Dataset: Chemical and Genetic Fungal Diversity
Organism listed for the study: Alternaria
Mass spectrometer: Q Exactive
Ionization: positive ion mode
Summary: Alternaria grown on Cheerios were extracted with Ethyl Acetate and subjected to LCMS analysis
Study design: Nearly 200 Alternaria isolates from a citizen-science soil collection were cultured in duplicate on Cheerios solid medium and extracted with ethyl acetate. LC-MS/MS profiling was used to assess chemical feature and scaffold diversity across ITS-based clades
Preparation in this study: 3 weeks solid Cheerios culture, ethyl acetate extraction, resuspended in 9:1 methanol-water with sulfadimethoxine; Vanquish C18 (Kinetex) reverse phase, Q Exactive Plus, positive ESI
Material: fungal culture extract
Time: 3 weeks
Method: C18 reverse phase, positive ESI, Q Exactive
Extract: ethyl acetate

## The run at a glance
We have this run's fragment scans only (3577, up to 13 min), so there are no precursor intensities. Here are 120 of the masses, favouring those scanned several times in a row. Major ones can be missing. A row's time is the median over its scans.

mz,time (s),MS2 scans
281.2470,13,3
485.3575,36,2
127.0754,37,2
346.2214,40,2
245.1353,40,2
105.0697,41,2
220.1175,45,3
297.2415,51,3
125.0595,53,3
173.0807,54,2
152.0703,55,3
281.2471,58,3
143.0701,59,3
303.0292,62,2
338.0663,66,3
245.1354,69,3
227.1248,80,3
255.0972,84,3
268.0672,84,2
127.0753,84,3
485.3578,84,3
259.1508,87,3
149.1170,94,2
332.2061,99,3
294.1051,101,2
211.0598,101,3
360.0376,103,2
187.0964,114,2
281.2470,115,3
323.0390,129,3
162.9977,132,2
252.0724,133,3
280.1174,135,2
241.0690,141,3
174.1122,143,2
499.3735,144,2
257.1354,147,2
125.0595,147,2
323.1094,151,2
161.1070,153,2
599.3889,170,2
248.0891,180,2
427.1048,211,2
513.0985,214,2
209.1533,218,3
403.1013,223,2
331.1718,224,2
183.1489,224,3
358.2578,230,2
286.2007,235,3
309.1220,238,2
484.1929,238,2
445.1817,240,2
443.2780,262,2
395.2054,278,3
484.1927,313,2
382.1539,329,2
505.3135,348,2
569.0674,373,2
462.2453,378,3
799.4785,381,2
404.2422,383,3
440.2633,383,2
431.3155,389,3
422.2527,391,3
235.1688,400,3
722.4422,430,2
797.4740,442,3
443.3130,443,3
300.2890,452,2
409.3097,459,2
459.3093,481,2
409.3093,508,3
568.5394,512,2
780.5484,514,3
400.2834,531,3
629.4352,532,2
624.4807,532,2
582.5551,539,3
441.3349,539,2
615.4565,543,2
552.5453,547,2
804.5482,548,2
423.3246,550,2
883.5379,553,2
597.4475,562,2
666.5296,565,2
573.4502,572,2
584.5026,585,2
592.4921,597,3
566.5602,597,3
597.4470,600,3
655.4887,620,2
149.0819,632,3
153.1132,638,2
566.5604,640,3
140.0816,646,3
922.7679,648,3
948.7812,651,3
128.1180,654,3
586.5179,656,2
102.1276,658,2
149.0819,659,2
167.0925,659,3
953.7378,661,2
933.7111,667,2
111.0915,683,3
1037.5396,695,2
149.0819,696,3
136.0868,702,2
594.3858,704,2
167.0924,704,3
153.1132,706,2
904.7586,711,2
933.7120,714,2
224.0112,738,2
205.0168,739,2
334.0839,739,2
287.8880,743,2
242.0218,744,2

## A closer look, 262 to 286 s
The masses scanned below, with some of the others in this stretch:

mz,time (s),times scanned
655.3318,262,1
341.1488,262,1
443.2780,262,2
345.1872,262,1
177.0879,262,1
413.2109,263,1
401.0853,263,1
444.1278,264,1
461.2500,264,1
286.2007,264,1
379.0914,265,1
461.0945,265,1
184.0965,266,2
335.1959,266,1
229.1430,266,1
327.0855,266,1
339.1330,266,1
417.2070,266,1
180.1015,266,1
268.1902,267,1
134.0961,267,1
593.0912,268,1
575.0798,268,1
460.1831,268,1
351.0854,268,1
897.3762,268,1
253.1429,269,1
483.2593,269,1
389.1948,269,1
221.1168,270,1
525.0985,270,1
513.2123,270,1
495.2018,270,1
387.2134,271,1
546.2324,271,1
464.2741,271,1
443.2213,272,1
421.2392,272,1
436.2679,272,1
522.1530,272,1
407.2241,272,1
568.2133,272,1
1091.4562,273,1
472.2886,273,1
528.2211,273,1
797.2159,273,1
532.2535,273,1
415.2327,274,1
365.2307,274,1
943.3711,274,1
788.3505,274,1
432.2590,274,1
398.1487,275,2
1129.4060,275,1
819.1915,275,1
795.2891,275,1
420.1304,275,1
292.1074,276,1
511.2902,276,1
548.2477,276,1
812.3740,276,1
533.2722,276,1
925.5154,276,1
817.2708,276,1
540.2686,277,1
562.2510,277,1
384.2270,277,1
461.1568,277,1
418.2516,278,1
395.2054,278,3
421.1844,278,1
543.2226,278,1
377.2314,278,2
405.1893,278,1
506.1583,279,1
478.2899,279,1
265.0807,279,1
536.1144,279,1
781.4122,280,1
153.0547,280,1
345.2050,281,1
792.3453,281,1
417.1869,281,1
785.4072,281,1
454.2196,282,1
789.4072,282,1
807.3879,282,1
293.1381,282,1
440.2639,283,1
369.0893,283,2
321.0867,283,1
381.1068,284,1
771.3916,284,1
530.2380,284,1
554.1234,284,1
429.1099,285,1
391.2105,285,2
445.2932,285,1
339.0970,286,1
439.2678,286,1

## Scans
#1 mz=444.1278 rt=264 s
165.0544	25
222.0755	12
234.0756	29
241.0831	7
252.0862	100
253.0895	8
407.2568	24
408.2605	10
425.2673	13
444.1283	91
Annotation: Candidate ion formulas, none certain: C22H22NO9+, score 0.68. Under C22H22NO9+: fragments: 252.0862 C12H14NO5+, 234.0756 C12H12NO4+, 222.0755 C11H12NO4+, 165.0544 C9H9O3+.

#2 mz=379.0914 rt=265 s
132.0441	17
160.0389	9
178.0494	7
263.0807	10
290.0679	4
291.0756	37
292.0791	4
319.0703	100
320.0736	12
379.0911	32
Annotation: Losses from the precursor: C2H4O2 to 319.0703. Ion formula probably C20H15N2O6+.

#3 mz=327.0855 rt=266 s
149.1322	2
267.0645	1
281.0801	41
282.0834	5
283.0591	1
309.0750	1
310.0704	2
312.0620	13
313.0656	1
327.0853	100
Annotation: Ion C18H15O6+, likely [M+H]+ of C18H14O6; structure open.

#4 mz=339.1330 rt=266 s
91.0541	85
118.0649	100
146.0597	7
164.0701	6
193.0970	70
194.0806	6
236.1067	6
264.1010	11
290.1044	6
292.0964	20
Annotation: Ion C19H19N2O4+, likely [M+H]+ of C19H18N2O4; structure open.
Chance of each structure for C19H18N2O4 [M+H]+: CON1C(=O)C(=Cc2ccccc2)NC(=O)C1(O)Cc1ccccc1 (in silico): 0.12; something else: 0.88

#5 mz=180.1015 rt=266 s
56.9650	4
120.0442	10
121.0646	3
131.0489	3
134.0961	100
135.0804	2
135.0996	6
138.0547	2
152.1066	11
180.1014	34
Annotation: Ion formula C10H14NO2+; adduct and structure open. Likely class: Carboxylic acids and derivatives. Possibly formed in the source.

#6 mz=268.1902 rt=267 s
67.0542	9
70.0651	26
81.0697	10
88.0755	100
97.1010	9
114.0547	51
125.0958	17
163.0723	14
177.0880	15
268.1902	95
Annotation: Ion formula C15H26NO3+; adduct and structure open. Likely class: Pyrrolidines.

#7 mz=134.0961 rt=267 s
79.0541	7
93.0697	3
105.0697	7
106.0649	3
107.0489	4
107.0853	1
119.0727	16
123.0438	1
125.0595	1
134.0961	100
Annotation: Fragment formulas: 106.0649 C7H8N+, 105.0697 C8H9+, 93.0697 C7H9+, 79.0541 C6H7+. Ion formula C9H12N+; adduct and structure open. Possibly formed in the source.

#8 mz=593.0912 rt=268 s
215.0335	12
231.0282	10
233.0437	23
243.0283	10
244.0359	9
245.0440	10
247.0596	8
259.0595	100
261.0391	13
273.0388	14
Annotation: Peaks explained: 273.0388 C14H9O6+, 261.0391 C13H9O6+, 259.0595 C14H11O5+, 245.0440 C13H9O5+, 233.0437 C12H9O5+, 215.0335 C12H7O4+. Ion C29H21O14+, likely [M+H]+ of C29H20O14; structure open.

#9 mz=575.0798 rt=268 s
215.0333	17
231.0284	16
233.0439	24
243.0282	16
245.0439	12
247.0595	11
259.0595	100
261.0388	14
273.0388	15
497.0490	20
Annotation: Elutes with scan 8, and the two masses fit one molecule, C29H20O14, as [M+H]+ there and [M+H-H2O]+ here. That would make the ion C29H19O13+.

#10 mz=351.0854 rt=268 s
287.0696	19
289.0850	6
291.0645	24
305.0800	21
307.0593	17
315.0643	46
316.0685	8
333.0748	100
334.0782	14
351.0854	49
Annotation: Ion formula C20H15O6+; adduct and structure open.

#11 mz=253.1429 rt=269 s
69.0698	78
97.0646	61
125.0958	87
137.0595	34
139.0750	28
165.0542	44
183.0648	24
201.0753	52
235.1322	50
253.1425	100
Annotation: Fragments: 235.1322 C14H19O3+, 125.0958 C8H13O+, 97.0646 C6H9O+, 69.0698 C5H9+. Ion C14H21O4+, likely [M+H]+ of C14H20O4; structure open.
Chance of each structure for C14H20O4 [M+H]+: 4-hydroxy-3,5-dimethyl-5-[(E)-3-oxooct-6-enyl]furan-2-one, CC=CCCC(=O)CCC1(C)OC(=O)C(C)=C1O: 0.10; something else: 0.90

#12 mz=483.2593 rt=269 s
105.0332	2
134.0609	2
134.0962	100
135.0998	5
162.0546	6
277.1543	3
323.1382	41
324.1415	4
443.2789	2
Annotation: Fragments with one fitting formula: 134.0962 C9H12N+. Candidate ion formulas, none certain: C26H35N4O5+, score 0.38.

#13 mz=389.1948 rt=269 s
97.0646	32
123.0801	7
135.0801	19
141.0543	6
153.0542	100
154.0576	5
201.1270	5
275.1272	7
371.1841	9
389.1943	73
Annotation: Assigned ions: 153.0542 C8H9O3+, 135.0801 C9H11O+, 97.0646 C6H9O+. Ion formula C22H29O6+; adduct and structure open.

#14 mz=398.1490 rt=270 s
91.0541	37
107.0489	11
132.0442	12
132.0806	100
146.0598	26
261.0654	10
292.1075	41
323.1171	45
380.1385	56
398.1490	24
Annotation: Ion formula C24H20N3O3+; adduct and structure open. Likely class: Pyrimidodiazepines.

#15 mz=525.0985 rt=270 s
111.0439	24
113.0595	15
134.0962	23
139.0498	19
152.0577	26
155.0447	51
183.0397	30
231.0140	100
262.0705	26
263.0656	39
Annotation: Fragments with one fitting formula: 155.0447 C6H7N2O3+, 139.0498 C6H7N2O2+, 134.0962 C9H12N+, 113.0595 C6H9O2+, 111.0439 C6H7O2+. Candidate ion formulas, none certain: C22H25N2O9S2+, score 0.17.

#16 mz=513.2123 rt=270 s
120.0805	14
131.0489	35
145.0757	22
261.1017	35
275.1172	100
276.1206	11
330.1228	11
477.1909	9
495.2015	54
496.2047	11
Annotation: Fragments: 495.2015 C29H27N4O4+, 275.1172 C18H15N2O+, 131.0489 C9H7O+. Ion C29H29N4O5+, likely [M+H]+ of C29H28N4O5; structure open. Likely class: Carboxylic acids and derivatives.

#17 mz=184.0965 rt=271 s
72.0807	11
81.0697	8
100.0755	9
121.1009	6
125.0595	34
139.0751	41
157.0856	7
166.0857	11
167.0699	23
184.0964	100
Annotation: Peaks explained: 167.0699 C9H11O3+, 139.0751 C8H11O2+, 125.0595 C7H9O2+, 72.0807 C4H10N+. Ion formula C9H14NO3+; adduct and structure open.

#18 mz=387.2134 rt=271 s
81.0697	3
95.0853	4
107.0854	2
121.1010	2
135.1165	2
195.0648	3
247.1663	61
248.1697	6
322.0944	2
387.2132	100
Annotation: Ion C21H32NaO5+, likely [M+Na]+ of C21H32O5; structure open.
Chance of each structure for C21H32O5 [M+Na]+: Talarolutin B, CC1CC(=O)C2=C(O1)OC1(C)CCC3C(C)(C)C(O)CC(O)C3(C)C1C2: 0.18; Tricycloalternarene E, CC(CO)CCCC(C)C1=CCC2(C)OC3=C(CC12O)C(=O)C(O)CC3: 0.04; Tricycloalternarene 6b, CC(CCC(O)C(C)(C)O)C1=CCC2(C)OC3=C(CC12)C(=O)C(O)CC3: 0.03; Tricycloalternarene 6a, CC(CCC(O)C(C)(C)O)C1=CCC2(C)OC3=C(CC12)C(=O)CCC3O: 0.03; something else: 0.72

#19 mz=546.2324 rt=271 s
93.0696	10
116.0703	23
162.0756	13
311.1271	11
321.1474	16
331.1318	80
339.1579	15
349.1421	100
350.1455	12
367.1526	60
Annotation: Ion formula C28H36NO10+; adduct and structure open.

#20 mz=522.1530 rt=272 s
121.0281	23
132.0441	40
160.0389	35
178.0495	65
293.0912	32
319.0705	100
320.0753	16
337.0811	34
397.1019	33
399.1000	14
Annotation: Candidate ion formulas, none certain: C23H28N3O9S+, score 0.32.

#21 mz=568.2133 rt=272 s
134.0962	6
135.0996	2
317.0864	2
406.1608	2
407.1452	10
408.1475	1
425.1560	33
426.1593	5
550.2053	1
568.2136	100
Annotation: Ion formula C28H35NNaO10+; adduct and structure open. This ion alone may not settle the call.

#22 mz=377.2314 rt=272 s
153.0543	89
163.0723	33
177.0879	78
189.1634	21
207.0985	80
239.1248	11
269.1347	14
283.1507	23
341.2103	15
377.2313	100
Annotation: Losses from the precursor: 2 H2O to 341.2103. Peaks explained: 189.1634 C14H21+, 153.0543 C8H9O3+. Ion C22H33O5+, likely [M+H]+ of C22H32O5; structure open. Some main peaks are unassigned, so the spectrum may be mixed.

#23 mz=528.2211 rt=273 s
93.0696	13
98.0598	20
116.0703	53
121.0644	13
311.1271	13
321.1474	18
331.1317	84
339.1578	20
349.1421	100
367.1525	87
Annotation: Ion formula C28H34NO9+; adduct and structure open.

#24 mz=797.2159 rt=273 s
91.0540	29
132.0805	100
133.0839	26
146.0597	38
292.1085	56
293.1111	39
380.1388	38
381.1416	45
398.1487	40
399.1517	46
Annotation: Fragments with one fitting formula: 132.0805 C9H10N+, 91.0540 C7H7+. Often a marker: 91.0540 (benzyl or tropylium); isomers are possible.

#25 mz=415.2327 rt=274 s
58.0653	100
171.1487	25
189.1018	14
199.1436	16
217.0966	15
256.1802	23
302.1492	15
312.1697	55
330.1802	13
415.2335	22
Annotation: Fragment formulas: 312.1697 C18H22N3O2+, 256.1802 C16H22N3+, 217.0966 C12H13N2O2+, 199.1436 C10H19N2O2+, 171.1487 C9H19N2O+, 58.0653 C3H8N+. Neutral formula C22H30N4O4 ([M+H]+); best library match Tentoxin, SMILES CC(C)CC1NC(=O)C(C)N(C)C(=O)CNC(=O)C(=Cc2ccccc2)N(C)C1=O. Regioisomers cannot be ruled out by MS2. Class: Organic acids and derivatives > Carboxylic acids and derivatives.

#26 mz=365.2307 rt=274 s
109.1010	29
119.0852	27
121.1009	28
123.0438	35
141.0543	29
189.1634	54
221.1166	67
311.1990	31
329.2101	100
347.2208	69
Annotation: Comes out with scan 18, and the two masses fit one molecule, C21H32O5, as [M+Na]+ there and [M+H]+ here. The ion is then C21H33O5+.

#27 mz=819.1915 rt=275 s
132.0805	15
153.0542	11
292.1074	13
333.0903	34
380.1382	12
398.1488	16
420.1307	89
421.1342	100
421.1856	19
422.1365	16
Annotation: Fragments with one fitting formula: 153.0542 C8H9O3+, 132.0805 C9H10N+.

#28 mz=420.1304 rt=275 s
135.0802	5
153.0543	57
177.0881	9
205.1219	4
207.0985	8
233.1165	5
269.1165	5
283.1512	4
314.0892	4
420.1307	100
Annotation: [M+Na]+ of C24H19N3O3; best candidate, uncertain: benzomalvin E, CN1C(=O)c2ccccc2-n2c(nc3ccccc3c2=O)C1C(O)c1ccccc1. This ion alone may not settle the call.

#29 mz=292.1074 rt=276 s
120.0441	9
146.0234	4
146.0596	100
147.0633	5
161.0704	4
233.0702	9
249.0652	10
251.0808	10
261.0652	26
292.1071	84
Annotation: Ion formula C17H14N3O2+; adduct and structure open.

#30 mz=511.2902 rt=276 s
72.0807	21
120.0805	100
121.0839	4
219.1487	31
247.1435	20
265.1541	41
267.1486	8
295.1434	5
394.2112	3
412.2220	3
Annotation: Ion C28H39N4O5+, likely [M+H]+ of C28H38N4O5; structure open. Likely class: Polypeptides.
Chance of each structure for C28H38N4O5 [M+H]+: CC(C)C(N)C(=O)NC(Cc1ccccc1)C(=O)NC(Cc1ccccc1)C(=O)NC(C(=O)O)C(C)C (in silico): 0.20; Bilaid A, CC(C)C(NC(=O)C(N)Cc1ccccc1)C(=O)NC(C(=O)NC(Cc1ccccc1)C(=O)O)C(C)C: 0.05; something else: 0.75

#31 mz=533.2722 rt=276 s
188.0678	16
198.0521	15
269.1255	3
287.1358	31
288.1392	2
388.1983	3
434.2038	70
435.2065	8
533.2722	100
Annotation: Elutes with scan 30, and the two masses fit one molecule, C28H38N4O5, as [M+H]+ there and [M+Na]+ here. So this ion is probably C28H38N4NaO5+.
Chance of each structure for C28H38N4O5 [M+Na]+: CC(C)C(N)C(=O)NC(Cc1ccccc1)C(=O)NC(Cc1ccccc1)C(=O)NC(C(=O)O)C(C)C (in silico): 0.20; something else: 0.80

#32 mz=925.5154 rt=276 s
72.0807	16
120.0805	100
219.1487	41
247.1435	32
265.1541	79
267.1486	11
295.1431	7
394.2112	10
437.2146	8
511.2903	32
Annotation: Fragments with one fitting formula: 120.0805 C8H10N+, 72.0807 C4H10N+. Often a marker: 120.0805 (phenylalanine immonium); isomers are possible.

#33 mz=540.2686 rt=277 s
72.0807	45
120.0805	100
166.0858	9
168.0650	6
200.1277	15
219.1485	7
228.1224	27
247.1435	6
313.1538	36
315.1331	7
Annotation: Assigned ions: 313.1538 C18H21N2O3+, 228.1224 C11H18NO4+, 120.0805 C8H10N+, 72.0807 C4H10N+. Ion formula probably C29H38N3O7+.

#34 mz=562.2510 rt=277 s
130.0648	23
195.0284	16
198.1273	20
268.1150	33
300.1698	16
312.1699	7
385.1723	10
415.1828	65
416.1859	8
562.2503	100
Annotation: Fragments with one fitting formula: 130.0648 C9H8N+. Often a marker: 130.0648 (indole methylene); isomers are possible. Candidate ion formulas, none certain: C29H37N3NaO7+, score 0.31.

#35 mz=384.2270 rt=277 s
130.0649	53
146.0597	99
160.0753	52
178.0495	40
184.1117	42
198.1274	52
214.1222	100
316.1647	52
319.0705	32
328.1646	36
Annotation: C22H30N3O3+ fits the precursor's mass; [M+H]+ of C22H29N3O3. Structure not assigned.

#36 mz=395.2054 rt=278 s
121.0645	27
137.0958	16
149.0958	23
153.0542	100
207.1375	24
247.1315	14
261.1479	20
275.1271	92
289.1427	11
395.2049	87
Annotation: Ion formula C21H31O7+; adduct and structure open.

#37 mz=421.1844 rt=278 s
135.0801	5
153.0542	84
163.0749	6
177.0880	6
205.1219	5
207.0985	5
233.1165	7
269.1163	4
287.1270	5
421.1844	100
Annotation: Ion C22H29O8+, likely [M+H]+ of C22H28O8; structure open.
Chance of each structure for C22H28O8 [M+H]+: Emerone A, Cc1oc(=O)c2c(c1C)OC1(C)C(O)C(=O)C3(O)C(C)(C)C(=O)CC3(O)C(C)C1C2: 0.07; Aspertetranone C, Cc1oc(=O)c2c(c1C)OC1(C)C(C2)C(C)C2(O)CC(=O)C(C)(C)C(=O)C2(O)C1O: 0.07; something else: 0.86

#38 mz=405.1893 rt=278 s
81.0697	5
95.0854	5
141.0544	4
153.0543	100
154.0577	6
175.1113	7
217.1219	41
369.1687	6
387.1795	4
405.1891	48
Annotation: Ion C22H29O7+, likely [M+H]+ of C22H28O7; structure open.

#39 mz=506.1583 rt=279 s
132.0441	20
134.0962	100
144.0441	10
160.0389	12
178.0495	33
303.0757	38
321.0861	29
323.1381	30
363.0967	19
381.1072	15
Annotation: Fragments with one fitting formula: 134.0962 C9H12N+. Candidate ion formulas, none certain: C23H28N3O8S+, score 0.41.

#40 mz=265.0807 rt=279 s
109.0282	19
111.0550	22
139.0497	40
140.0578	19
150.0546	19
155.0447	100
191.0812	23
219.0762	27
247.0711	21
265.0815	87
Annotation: Assigned product ions: 219.0762 C11H11N2O3+, 191.0812 C10H11N2O2+, 155.0447 C6H7N2O3+, 139.0497 C6H7N2O2+. The ion is best explained as C12H13N2O5+.

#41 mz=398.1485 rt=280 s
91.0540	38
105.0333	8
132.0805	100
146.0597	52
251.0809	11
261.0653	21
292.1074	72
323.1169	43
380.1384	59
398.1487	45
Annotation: Appears at about the same time as scan 28, and together they fit one molecule, C24H19N3O3, as [M+Na]+ there and [M+H]+ here. Losses from the precursor: H2O to 380.1384, C2H5NO2 to 323.1169. Likely benzomalvin E, CN1C(=O)c2ccccc2-n2c(nc3ccccc3c2=O)C1C(O)c1ccccc1 (C24H19N3O3, [M+H]+). Likely class: Pyrimidodiazepines.
Chance of each structure for C24H19N3O3 [M+H]+: benzomalvin E, CN1C(=O)c2ccccc2-n2c(nc3ccccc3c2=O)C1C(O)c1ccccc1: 0.72; something else: 0.28

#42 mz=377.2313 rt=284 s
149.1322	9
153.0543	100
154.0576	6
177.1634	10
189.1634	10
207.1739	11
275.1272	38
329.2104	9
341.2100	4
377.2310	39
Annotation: Ion formula C22H33O5+; adduct and structure open.

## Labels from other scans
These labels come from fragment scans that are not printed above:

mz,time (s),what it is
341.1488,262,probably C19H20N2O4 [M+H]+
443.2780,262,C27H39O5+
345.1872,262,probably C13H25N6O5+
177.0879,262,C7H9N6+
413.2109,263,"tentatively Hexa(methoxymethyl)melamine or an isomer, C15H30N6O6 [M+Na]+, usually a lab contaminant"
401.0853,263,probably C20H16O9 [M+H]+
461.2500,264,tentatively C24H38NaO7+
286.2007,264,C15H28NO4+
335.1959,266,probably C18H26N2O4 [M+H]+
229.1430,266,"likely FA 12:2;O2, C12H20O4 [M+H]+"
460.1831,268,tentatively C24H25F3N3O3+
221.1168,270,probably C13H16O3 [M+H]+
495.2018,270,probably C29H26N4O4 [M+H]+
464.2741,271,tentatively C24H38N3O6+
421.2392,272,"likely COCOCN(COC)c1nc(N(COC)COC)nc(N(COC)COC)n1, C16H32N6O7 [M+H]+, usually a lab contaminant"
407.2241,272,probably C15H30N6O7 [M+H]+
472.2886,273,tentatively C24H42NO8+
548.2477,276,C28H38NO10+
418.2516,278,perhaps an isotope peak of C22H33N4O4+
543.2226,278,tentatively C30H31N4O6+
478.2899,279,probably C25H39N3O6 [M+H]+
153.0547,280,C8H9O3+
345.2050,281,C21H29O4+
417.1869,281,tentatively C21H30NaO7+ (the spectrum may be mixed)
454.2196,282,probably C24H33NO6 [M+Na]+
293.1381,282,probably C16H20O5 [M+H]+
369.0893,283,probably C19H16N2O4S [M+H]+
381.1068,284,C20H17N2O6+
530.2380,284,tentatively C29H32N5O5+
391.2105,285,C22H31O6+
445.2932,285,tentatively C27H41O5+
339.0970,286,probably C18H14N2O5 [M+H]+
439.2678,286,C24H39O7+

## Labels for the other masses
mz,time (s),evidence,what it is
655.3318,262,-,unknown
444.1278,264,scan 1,unknown
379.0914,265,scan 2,tentatively C20H15N2O6+
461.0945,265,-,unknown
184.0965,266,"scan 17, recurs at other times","C9H14NO3+ (perhaps background, or a peak's tail)"
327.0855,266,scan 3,probably C18H14O6 [M+H]+
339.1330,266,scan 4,probably C19H18N2O4 [M+H]+
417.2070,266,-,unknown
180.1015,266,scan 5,C10H14NO2+
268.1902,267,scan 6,C15H26NO3+
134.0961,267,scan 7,C9H12N+
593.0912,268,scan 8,probably C29H20O14 [M+H]+
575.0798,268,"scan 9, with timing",probably [M+H-H2O]+ of the molecule that gives 593.0912 (C29H20O14)
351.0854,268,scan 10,C20H15O6+
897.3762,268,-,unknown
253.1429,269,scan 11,probably C14H20O4 [M+H]+
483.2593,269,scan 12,unknown
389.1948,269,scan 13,C22H29O6+
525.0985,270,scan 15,unknown
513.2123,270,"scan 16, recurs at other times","probably C29H28N4O5 [M+H]+ (perhaps background, or a peak's tail)"
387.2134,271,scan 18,probably C21H32O5 [M+Na]+
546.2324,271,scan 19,C28H36NO10+
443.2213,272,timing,"probably [M+Na]+ of the molecule that gives 421.2392 (likely COCOCN(COC)c1nc(N(COC)COC)nc(N(COC)COC)n1), usually a lab contaminant"
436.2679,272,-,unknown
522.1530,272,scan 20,unknown
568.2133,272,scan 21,probably C28H35NNaO10+
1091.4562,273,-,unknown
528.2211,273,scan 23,C28H34NO9+
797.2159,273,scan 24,unknown
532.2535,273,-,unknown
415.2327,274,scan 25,"putatively Tentoxin or an isomer, C22H30N4O4 [M+H]+"
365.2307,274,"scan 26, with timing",probably [M+H]+ of the molecule that gives 387.2134 (C21H32O5)
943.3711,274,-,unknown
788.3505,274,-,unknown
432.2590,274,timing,probably [M+NH4]+ of the molecule that gives 415.2327 (putatively Tentoxin or an isomer)
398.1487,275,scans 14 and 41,"likely benzomalvin E, C24H19N3O3 [M+H]+"
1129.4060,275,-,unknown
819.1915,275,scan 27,unknown
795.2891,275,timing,probably [2M+H]+ of the molecule that gives 398.1487 (likely benzomalvin E)
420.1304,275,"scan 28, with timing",probably [M+Na]+ of the molecule that gives 398.1487 (likely benzomalvin E)
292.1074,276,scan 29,C17H14N3O2+
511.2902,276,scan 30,probably C28H38N4O5 [M+H]+
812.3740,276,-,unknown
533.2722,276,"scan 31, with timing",probably [M+Na]+ of the molecule that gives 511.2902 (C28H38N4O5)
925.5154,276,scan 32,unknown
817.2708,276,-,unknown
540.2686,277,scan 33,tentatively C29H38N3O7+
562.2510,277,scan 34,unknown
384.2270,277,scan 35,probably C22H29N3O3 [M+H]+
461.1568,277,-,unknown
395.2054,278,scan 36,C21H31O7+
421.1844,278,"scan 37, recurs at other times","probably C22H28O8 [M+H]+ (perhaps background, or a peak's tail)"
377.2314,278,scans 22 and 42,probably C22H32O5 [M+H]+ (the spectrum may be mixed)
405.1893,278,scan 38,probably C22H28O7 [M+H]+
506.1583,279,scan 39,unknown
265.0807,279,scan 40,C12H13N2O5+
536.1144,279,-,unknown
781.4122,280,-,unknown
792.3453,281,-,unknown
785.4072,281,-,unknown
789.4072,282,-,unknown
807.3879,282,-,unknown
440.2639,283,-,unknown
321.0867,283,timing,probably [M+H-H2O]+ of the molecule that gives 339.0970 (C18H14N2O5)
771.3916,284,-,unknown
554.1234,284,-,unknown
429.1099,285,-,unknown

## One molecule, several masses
- At 268 s, 2 masses probably come from one molecule, C29H20O14: 593.0912 [M+H]+ and 575.0798 [M+H-H2O]+.
- At 271 s, 2 masses probably come from one molecule, C21H32O5: 387.2134 [M+Na]+ and 365.2307 [M+H]+.
- At 272 s, 2 masses probably come from one molecule, likely COCOCN(COC)c1nc(N(COC)COC)nc(N(COC)COC)n1 (C16H32N6O7), usually a lab contaminant: 421.2392 [M+H]+ and 443.2213 [M+Na]+.
- At 274 s, 2 masses probably come from one molecule, putatively Tentoxin or an isomer (C22H30N4O4): 415.2327 [M+H]+ and 432.2590 [M+NH4]+.
- At 275 s, 3 masses probably come from one molecule, likely benzomalvin E (C24H19N3O3): 398.1487 [M+H]+, 420.1304 [M+Na]+ and 795.2891 [2M+H]+.
- At 276 s, 2 masses probably come from one molecule, C28H38N4O5: 511.2902 [M+H]+ and 533.2722 [M+Na]+.
- At 286 s, 2 masses probably come from one molecule, C18H14N2O5: 339.0970 [M+H]+ and 321.0867 [M+H-H2O]+.